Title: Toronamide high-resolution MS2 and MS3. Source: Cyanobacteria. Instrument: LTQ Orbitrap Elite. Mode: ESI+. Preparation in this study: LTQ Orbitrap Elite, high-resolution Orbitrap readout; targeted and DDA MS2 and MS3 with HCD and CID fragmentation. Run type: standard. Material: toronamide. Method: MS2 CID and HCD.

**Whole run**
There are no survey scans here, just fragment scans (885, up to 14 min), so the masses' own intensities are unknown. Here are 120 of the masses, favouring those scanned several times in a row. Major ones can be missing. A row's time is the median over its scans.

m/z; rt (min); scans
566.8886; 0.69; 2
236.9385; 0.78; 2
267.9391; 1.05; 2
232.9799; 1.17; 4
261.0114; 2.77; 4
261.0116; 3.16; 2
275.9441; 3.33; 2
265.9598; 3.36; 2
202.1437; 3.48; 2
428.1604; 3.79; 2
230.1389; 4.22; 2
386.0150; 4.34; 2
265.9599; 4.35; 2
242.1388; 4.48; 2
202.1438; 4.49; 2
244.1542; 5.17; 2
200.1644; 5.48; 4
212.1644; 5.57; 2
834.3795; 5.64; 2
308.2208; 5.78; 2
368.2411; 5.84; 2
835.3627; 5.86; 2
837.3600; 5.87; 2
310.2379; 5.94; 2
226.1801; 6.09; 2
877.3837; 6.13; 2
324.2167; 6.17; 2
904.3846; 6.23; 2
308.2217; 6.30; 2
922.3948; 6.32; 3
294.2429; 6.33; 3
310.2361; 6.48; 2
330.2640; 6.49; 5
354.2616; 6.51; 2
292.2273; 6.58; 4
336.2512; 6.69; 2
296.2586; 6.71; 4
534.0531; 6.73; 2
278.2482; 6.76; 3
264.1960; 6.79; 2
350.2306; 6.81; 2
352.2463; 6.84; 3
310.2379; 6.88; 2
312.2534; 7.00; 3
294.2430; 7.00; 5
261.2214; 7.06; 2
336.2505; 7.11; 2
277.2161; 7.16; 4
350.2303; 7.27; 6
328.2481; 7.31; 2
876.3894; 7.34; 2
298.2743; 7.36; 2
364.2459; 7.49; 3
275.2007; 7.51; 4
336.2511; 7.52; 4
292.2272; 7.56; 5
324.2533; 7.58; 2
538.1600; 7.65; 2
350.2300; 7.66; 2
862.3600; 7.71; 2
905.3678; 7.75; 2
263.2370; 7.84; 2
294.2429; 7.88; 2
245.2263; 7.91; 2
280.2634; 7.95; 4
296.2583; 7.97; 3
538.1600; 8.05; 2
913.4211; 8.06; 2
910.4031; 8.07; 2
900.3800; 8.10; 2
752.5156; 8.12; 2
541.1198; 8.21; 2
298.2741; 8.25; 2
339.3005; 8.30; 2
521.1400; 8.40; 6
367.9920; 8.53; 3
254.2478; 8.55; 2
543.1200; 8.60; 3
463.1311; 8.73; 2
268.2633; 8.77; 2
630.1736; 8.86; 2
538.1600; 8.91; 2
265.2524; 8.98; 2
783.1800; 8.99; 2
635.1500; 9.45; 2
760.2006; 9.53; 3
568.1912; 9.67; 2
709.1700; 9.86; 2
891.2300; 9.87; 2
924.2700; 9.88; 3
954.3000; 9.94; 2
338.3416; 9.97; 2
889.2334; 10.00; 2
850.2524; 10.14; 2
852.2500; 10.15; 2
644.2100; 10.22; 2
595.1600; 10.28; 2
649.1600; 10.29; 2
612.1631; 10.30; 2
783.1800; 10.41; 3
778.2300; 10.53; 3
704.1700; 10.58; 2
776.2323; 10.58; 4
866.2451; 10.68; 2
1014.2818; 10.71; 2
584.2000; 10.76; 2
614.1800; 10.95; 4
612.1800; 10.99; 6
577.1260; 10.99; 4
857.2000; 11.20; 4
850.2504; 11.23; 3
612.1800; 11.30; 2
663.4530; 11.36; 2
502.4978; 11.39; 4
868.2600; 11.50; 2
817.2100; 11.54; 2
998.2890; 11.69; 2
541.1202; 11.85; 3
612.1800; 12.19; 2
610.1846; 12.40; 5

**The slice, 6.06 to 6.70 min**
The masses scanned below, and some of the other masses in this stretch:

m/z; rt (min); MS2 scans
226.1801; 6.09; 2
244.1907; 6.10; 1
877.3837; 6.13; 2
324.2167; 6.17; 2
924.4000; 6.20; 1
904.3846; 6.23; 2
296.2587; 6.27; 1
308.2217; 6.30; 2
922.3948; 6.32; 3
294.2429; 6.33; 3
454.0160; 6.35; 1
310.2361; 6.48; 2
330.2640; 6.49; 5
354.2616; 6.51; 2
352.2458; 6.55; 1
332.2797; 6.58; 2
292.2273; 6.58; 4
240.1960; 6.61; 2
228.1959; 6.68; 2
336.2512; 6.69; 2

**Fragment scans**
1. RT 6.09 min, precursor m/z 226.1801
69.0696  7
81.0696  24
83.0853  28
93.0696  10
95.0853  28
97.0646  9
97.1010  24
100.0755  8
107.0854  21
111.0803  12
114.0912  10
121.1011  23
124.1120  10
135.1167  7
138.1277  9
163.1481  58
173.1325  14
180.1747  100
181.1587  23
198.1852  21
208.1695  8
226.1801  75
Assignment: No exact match. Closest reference: Brassylic acid, O=C(O)CCCCCCCCCCCC(=O)O ([M+H-H2O]+ 227.1642), shifted by -0.9840 (+HN -O). That gives C13H24NO2+. Treat the relationship as a lead only.
Peak assignments:
- 226.1801 = C13H24NO2+ (precursor)
- 208.1695 = C13H22NO+ (H2O lost)
- 181.1587 = C12H21O+ (CH3NO lost)
- 180.1747 = C12H22N+ (CH2O2 lost)
- 173.1325 = C13H17+ (2 H2O + NH3 lost)
- 163.1481 = C12H19+ (CH5NO2 lost)
- 138.1277 = C9H16N+ (C4H8O2 lost)
- 135.1167 = C10H15+ (C3H9NO2 lost)
- 124.1120 = C8H14N+ (C5H10O2 lost)
- 121.1011 = C9H13+ (C4H11NO2 lost)
- 114.0912 = C6H12NO+ (C7H12O lost)
- 111.0803 = C7H11O+ (C6H13NO lost)
- 107.0854 = C8H11+ (C5H13NO2 lost)
- 100.0755 = C5H10NO+ (C8H14O lost)
- 97.1010 = C7H13+ (C6H11NO2 lost)
- 97.0646 = C6H9O+ (C7H15NO lost)
- 95.0853 = C7H11+ (C6H13NO2 lost)
- 93.0696 = C7H9+ (C6H15NO2 lost)
- 83.0853 = C6H11+ (C7H13NO2 lost)
- 81.0696 = C6H9+ (C7H15NO2 lost)

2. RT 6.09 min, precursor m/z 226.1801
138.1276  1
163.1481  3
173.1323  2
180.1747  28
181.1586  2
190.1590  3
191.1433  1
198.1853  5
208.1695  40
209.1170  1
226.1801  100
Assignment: The ion is C13H24NO2+. Estimated probability 0.99.
Peak assignments:
- 226.1801 = C13H24NO2+ (precursor)
- 208.1695 = C13H22NO+ (H2O lost)
- 198.1853 = C12H24NO+ (CO lost)
- 190.1590 = C13H20N+ (2 H2O lost)
- 181.1586 = C12H21O+ (CH3NO lost)
- 180.1747 = C12H22N+ (CH2O2 lost)
- 173.1323 = C13H17+ (2 H2O + NH3 lost)
- 163.1481 = C12H19+ (CH5NO2 lost)

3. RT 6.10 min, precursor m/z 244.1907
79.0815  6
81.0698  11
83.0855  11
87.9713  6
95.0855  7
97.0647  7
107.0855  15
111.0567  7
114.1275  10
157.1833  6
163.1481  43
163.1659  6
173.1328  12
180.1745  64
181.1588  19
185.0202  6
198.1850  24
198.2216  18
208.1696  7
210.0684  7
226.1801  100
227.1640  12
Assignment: The ion is C13H26NO3+. Estimated probability 1.00. Likely class: Fatty Acyls.
Peak assignments:
- 227.1640 = C13H23O3+ (NH3 lost)
- 226.1801 = C13H24NO2+ (H2O lost)
- 208.1696 = C13H22NO+ (2 H2O lost)
- 198.1850 = C12H24NO+ (CH2O2 lost)
- 181.1588 = C12H21O+ (CH5NO2 lost)
- 180.1745 = C12H22N+ (CH2O2 + H2O lost)
- 173.1328 = C13H17+
- 163.1481 = C12H19+
- 114.1275 = C7H16N+ (C6H10O3 lost)
- 107.0855 = C8H11+
- 97.0647 = C6H9O+ (C7H17NO2 lost)
- 95.0855 = C7H11+ (C6H15NO3 lost)
- 83.0855 = C6H11+ (C7H15NO3 lost)
- 81.0698 = C6H9+ (C7H17NO3 lost)

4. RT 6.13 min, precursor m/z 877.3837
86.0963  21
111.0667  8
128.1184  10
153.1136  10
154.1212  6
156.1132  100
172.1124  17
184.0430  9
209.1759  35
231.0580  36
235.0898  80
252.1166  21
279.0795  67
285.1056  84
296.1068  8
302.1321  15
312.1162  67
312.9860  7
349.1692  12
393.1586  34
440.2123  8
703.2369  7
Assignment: Low-mass fragments fit 156.1132 C7H14N3O+, 153.1136 C7H13N4+, 128.1184 C6H14N3+, 111.0667 C4H7N4+, 86.0963 C5H12N+. No confident formula. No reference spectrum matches.

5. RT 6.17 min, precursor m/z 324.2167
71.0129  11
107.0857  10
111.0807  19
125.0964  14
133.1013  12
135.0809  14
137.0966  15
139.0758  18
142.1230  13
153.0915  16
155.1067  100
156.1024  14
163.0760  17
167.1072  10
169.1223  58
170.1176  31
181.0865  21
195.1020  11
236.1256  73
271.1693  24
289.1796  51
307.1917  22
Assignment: The ion is C18H30NO4+. Estimated probability 0.98.
Peak assignments:
- 289.1796 = C18H25O3+ (H2O + NH3 lost)
- 271.1693 = C18H23O2+ (2 H2O + NH3 lost)
- 195.1020 = C11H15O3+ (C7H15NO lost)
- 181.0865 = C10H13O3+ (C8H17NO lost)
- 170.1176 = C9H16NO2+ (C9H14O2 lost)
- 169.1223 = C10H17O2+ (C8H13NO2 lost)
- 167.1072 = C10H15O2+ (C8H15NO2 lost)
- 163.0760 = C10H11O2+ (C8H19NO2 lost)
- 156.1024 = C8H14NO2+ (C10H16O2 lost)
- 155.1067 = C9H15O2+ (C9H15NO2 lost)
- 153.0915 = C9H13O2+ (C9H17NO2 lost)
- 139.0758 = C8H11O2+ (C10H19NO2 lost)
- 137.0966 = C9H13O+ (C9H17NO3 lost)
- 135.0809 = C9H11O+ (C9H19NO3 lost)
- 133.1013 = C10H13+ (C8H17NO4 lost)
- 125.0964 = C8H13O+ (C10H17NO3 lost)
- 111.0807 = C7H11O+
- 107.0857 = C8H11+
- 71.0129 = C3H3O2+

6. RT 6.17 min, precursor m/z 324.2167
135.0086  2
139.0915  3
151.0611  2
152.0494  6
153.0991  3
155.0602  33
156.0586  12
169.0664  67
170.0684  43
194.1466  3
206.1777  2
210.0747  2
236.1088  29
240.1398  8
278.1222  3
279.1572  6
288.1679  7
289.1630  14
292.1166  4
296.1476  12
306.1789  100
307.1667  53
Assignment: The ion is C18H30NO4+. This scan alone may not settle the call. Much of the strong signal is not assigned to this ion.

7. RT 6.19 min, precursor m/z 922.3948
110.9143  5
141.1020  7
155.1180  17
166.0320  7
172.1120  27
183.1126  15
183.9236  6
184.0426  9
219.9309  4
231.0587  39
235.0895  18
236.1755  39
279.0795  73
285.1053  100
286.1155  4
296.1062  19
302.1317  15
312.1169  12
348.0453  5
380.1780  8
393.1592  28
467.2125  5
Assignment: Low-mass fragments fit 172.1120 C12H14N+, 155.1180 C8H15N2O+, 141.1020 C7H13N2O+. No confident formula. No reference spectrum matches.

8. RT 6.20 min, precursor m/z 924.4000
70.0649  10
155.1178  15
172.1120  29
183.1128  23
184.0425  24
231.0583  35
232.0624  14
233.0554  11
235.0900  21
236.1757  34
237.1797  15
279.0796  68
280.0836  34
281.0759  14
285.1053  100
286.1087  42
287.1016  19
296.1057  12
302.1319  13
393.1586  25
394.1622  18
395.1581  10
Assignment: Low-mass fragments fit 172.1120 C12H14N+, 155.1178 C8H15N2O+, 70.0649 C4H8N+. No confident formula. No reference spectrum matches.

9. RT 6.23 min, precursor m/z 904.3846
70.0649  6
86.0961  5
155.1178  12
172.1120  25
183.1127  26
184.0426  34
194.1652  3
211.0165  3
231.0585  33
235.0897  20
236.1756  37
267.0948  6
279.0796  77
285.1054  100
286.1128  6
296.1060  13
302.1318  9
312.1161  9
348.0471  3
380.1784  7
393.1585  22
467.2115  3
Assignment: Low-mass fragments fit 172.1120 C12H14N+, 155.1178 C8H15N2O+, 70.0649 C4H8N+. No confident formula. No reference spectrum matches.

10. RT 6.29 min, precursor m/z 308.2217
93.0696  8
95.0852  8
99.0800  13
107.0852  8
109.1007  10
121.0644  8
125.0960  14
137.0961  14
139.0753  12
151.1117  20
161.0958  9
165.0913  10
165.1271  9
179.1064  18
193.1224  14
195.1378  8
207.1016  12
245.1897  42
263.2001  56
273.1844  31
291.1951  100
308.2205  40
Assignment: The ion is C18H30NO3+. Estimated probability 0.97.
Peak assignments:
- 308.2205 = C18H30NO3+ (precursor)
- 291.1951 = C18H27O3+ (NH3 lost)
- 273.1844 = C18H25O2+ (H2O + NH3 lost)
- 263.2001 = C17H27O2+ (CH3NO lost)
- 245.1897 = C17H25O+ (CH5NO2 lost)
- 207.1016 = C12H15O3+ (C6H15N lost)
- 195.1378 = C12H19O2+ (C6H11NO lost)
- 193.1224 = C12H17O2+ (C6H13NO lost)
- 179.1064 = C11H15O2+ (C7H15NO lost)
- 165.1271 = C11H17O+ (C7H13NO2 lost)
- 165.0913 = C10H13O2+ (C8H17NO lost)
- 161.0958 = C11H13O+ (C7H17NO2 lost)
- 151.1117 = C10H15O+ (C8H15NO2 lost)
- 139.0753 = C8H11O2+ (C10H19NO lost)
- 137.0961 = C9H13O+ (C9H17NO2 lost)
- 125.0960 = C8H13O+ (C10H17NO2 lost)
- 121.0644 = C8H9O+ (C10H21NO2 lost)
- 109.1007 = C8H13+ (C10H17NO3 lost)
- 107.0852 = C8H11+
- 99.0800 = C6H11O+
- 95.0852 = C7H11+
- 93.0696 = C7H9+

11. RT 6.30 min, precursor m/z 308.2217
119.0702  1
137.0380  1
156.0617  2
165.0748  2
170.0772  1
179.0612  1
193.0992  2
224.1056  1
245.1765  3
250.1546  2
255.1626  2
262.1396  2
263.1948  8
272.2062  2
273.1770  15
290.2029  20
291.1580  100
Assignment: The ion is C18H30NO3+. This scan alone may not settle the call. Much of the strong signal is not assigned to this ion.

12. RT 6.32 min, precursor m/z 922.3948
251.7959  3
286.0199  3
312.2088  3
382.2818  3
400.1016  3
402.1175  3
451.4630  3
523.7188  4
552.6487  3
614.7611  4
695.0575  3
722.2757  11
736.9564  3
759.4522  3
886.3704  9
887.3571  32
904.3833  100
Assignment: Neutral losses: H2O to 904.3833, H2O + NH3 to 887.3571. No confident formula. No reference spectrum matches.

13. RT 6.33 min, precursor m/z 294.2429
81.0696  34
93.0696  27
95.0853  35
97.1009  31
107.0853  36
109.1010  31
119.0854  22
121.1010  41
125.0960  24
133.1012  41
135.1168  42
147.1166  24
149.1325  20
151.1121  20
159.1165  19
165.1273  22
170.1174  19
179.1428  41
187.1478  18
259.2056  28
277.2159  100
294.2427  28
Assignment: The ion is C18H32NO2+. Estimated probability 1.00.
Peak assignments:
- 294.2427 = C18H32NO2+ (precursor)
- 277.2159 = C18H29O2+ (NH3 lost)
- 259.2056 = C18H27O+ (H2O + NH3 lost)
- 179.1428 = C12H19O+ (C6H13NO lost)
- 170.1174 = C9H16NO2+ (C9H16 lost)
- 165.1273 = C11H17O+ (C7H15NO lost)
- 159.1165 = C12H15+
- 151.1121 = C10H15O+ (C8H17NO lost)
- 149.1325 = C11H17+ (C7H15NO2 lost)
- 147.1166 = C11H15+ (C7H17NO2 lost)
- 135.1168 = C10H15+ (C8H17NO2 lost)
- 133.1012 = C10H13+ (C8H19NO2 lost)
- 125.0960 = C8H13O+ (C10H19NO lost)
- 121.1010 = C9H13+ (C9H19NO2 lost)
- 119.0854 = C9H11+ (C9H21NO2 lost)
- 109.1010 = C8H13+ (C10H19NO2 lost)
- 107.0853 = C8H11+ (C10H21NO2 lost)
- 97.1009 = C7H13+ (C11H19NO2 lost)
- 95.0853 = C7H11+ (C11H21NO2 lost)
- 93.0696 = C7H9+
- 81.0696 = C6H9+

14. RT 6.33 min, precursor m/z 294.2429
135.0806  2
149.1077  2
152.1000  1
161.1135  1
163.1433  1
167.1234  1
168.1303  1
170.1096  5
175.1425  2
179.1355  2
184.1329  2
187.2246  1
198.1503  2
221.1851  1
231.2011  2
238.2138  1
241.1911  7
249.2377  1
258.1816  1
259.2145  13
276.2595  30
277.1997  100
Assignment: The ion is C18H32NO2+. This scan alone may not settle the call. Much of the strong signal is not assigned to this ion.

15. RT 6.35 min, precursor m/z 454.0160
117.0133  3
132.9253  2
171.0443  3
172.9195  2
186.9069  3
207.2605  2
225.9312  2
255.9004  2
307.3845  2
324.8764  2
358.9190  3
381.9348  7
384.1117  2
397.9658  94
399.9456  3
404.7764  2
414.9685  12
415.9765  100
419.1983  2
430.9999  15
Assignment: Reads as inorganic or metal-containing ion. Estimated probability 0.65.

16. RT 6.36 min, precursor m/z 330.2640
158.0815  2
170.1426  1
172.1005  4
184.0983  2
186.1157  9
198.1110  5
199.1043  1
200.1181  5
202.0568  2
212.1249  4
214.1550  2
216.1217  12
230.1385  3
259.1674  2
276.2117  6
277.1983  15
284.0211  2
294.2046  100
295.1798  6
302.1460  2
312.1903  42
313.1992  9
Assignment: Ion formula probably C18H36NO4+. Much of the strong signal is not assigned to this ion.

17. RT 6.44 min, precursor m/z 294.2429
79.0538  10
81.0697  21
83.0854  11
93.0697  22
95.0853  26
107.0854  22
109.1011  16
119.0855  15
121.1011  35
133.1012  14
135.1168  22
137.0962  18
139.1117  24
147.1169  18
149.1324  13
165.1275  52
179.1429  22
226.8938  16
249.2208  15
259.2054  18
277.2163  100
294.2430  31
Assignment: The ion is C18H32NO2+. Estimated probability 1.00.
Peak assignments:
- 294.2430 = C18H32NO2+ (precursor)
- 277.2163 = C18H29O2+ (NH3 lost)
- 259.2054 = C18H27O+ (H2O + NH3 lost)
- 249.2208 = C17H29O+ (CH3NO lost)
- 179.1429 = C12H19O+ (C6H13NO lost)
- 165.1275 = C11H17O+ (C7H15NO lost)
- 149.1324 = C11H17+ (C7H15NO2 lost)
- 147.1169 = C11H15+ (C7H17NO2 lost)
- 139.1117 = C9H15O+ (C9H17NO lost)
- 137.0962 = C9H13O+ (C9H19NO lost)
- 135.1168 = C10H15+ (C8H17NO2 lost)
- 133.1012 = C10H13+ (C8H19NO2 lost)
- 121.1011 = C9H13+ (C9H19NO2 lost)
- 119.0855 = C9H11+ (C9H21NO2 lost)
- 109.1011 = C8H13+ (C10H19NO2 lost)
- 107.0854 = C8H11+ (C10H21NO2 lost)
- 95.0853 = C7H11+ (C11H21NO2 lost)
- 93.0697 = C7H9+
- 83.0854 = C6H11+
- 81.0697 = C6H9+
- 79.0538 = C6H7+

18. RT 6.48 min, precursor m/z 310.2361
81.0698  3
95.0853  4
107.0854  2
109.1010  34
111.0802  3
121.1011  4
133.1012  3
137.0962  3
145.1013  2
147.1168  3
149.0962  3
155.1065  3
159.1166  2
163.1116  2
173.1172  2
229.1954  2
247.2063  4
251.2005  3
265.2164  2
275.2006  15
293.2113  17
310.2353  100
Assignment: Low-mass fragments fit 173.1172 C9H17O3+, 163.1116 C11H15O+, 155.1065 C9H15O2+, 149.0962 C10H13O+, 147.1168 C11H15+, 137.0962 C9H13O+, 133.1012 C10H13+, 121.1011 C9H13+, 111.0802 C7H11O+, 109.1010 C8H13+, 107.0854 C8H11+, 95.0853 C7H11+, 81.0698 C6H9+. No confident formula. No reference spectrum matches.

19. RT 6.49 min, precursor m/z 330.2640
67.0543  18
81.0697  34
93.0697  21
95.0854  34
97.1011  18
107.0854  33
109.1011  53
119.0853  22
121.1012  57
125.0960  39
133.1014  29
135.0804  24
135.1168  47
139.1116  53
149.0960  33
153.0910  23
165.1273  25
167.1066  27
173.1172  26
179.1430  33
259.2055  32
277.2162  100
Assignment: The ion is C18H36NO4+. Estimated probability 1.00.
Peak assignments:
- 277.2162 = C18H29O2+ (2 H2O + NH3 lost)
- 259.2055 = C18H27O+
- 179.1430 = C12H19O+
- 173.1172 = C9H17O3+ (C9H19NO lost)
- 167.1066 = C10H15O2+
- 165.1273 = C11H17O+
- 153.0910 = C9H13O2+
- 149.0960 = C10H13O+
- 139.1116 = C9H15O+ (C9H21NO3 lost)
- 135.1168 = C10H15+
- 135.0804 = C9H11O+
- 133.1014 = C10H13+
- 125.0960 = C8H13O+
- 121.1012 = C9H13+
- 119.0853 = C9H11+
- 109.1011 = C8H13+
- 107.0854 = C8H11+
- 97.1011 = C7H13+
- 95.0854 = C7H11+
- 93.0697 = C7H9+
- 81.0697 = C6H9+
- 67.0543 = C5H7+

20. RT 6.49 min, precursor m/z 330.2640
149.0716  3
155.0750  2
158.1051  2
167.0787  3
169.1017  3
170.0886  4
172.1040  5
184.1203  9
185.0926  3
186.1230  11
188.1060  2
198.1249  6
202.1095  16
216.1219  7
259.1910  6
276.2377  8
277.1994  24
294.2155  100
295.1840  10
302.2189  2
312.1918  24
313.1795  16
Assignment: Ion formula probably C18H36NO4+. Much of the strong signal is not assigned to this ion.

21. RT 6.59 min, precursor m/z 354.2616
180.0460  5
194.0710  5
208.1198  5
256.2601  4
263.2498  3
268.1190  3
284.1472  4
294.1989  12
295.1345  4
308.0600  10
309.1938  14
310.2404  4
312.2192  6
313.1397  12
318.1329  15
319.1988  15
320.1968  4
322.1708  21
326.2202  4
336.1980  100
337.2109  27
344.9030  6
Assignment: The ion is C18H37NNaO4+. This ion alone may not settle the call. Much of the strong signal is not assigned to this ion.

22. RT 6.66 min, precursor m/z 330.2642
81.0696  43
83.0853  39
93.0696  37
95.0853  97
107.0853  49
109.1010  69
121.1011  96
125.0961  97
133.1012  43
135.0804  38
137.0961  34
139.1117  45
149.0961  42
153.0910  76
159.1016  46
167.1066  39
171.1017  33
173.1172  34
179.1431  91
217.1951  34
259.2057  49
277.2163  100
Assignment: The ion is C18H36NO4+. Estimated probability 1.00.
Peak assignments:
- 277.2163 = C18H29O2+ (2 H2O + NH3 lost)
- 259.2057 = C18H27O+
- 217.1951 = C16H25+
- 179.1431 = C12H19O+
- 173.1172 = C9H17O3+ (C9H19NO lost)
- 171.1017 = C9H15O3+ (C9H21NO lost)
- 167.1066 = C10H15O2+
- 159.1016 = C8H15O3+ (C10H21NO lost)
- 153.0910 = C9H13O2+
- 149.0961 = C10H13O+
- 139.1117 = C9H15O+ (C9H21NO3 lost)
- 137.0961 = C9H13O+
- 135.0804 = C9H11O+
- 133.1012 = C10H13+
- 125.0961 = C8H13O+
- 121.1011 = C9H13+
- 109.1010 = C8H13+
- 107.0853 = C8H11+
- 95.0853 = C7H11+
- 93.0696 = C7H9+
- 83.0853 = C6H11+
- 81.0696 = C6H9+

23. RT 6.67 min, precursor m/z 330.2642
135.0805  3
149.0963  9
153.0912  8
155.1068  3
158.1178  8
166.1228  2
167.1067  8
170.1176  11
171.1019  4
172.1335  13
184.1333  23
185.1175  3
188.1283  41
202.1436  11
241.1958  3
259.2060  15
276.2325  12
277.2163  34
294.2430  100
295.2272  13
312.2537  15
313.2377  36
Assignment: The ion is C18H36NO4+. Estimated probability 1.00.
Peak assignments:
- 313.2377 = C18H33O4+ (NH3 lost)
- 312.2537 = C18H34NO3+ (H2O lost)
- 295.2272 = C18H31O3+ (H2O + NH3 lost)
- 294.2430 = C18H32NO2+ (2 H2O lost)
- 277.2163 = C18H29O2+ (2 H2O + NH3 lost)
- 276.2325 = C18H30NO+ (3 H2O lost)
- 259.2060 = C18H27O+
- 202.1436 = C10H20NO3+ (C8H16O lost)
- 188.1283 = C9H18NO3+ (C9H18O lost)
- 184.1333 = C10H18NO2+ (C8H18O2 lost)
- 172.1335 = C9H18NO2+ (C9H18O2 lost)
- 170.1176 = C9H16NO2+ (C9H20O2 lost)
- 167.1067 = C10H15O2+
- 158.1178 = C8H16NO2+ (C10H20O2 lost)
- 153.0912 = C9H13O2+
- 149.0963 = C10H13O+

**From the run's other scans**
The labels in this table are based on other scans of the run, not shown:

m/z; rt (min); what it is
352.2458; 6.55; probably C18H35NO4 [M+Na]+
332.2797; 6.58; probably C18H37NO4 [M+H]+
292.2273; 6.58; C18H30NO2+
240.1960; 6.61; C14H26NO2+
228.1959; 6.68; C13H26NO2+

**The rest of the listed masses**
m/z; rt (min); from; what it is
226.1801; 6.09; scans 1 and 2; C13H24NO2+
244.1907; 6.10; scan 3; C13H26NO3+
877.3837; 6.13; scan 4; unknown
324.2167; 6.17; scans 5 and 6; C18H30NO4+
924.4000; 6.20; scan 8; unknown
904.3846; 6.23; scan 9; unknown
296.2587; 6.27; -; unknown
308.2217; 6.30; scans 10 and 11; C18H30NO3+
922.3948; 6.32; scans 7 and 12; unknown
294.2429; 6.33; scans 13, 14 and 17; C18H32NO2+
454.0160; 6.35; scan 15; probably an inorganic or metal-containing ion
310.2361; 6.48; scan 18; unknown
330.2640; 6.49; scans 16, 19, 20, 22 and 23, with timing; probably [M+H]+ of the molecule that gives 352.2458 (C18H35NO4)
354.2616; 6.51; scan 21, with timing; probably [M+Na]+ of the molecule that gives 332.2797 (C18H37NO4)
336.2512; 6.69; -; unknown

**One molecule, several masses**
- At 6.55 min, 2 masses probably come from one molecule, C18H35NO4: 352.2458 [M+Na]+ and 330.2640 [M+H]+.
- At 6.58 min, 2 masses probably come from one molecule, C18H37NO4: 332.2797 [M+H]+ and 354.2616 [M+Na]+.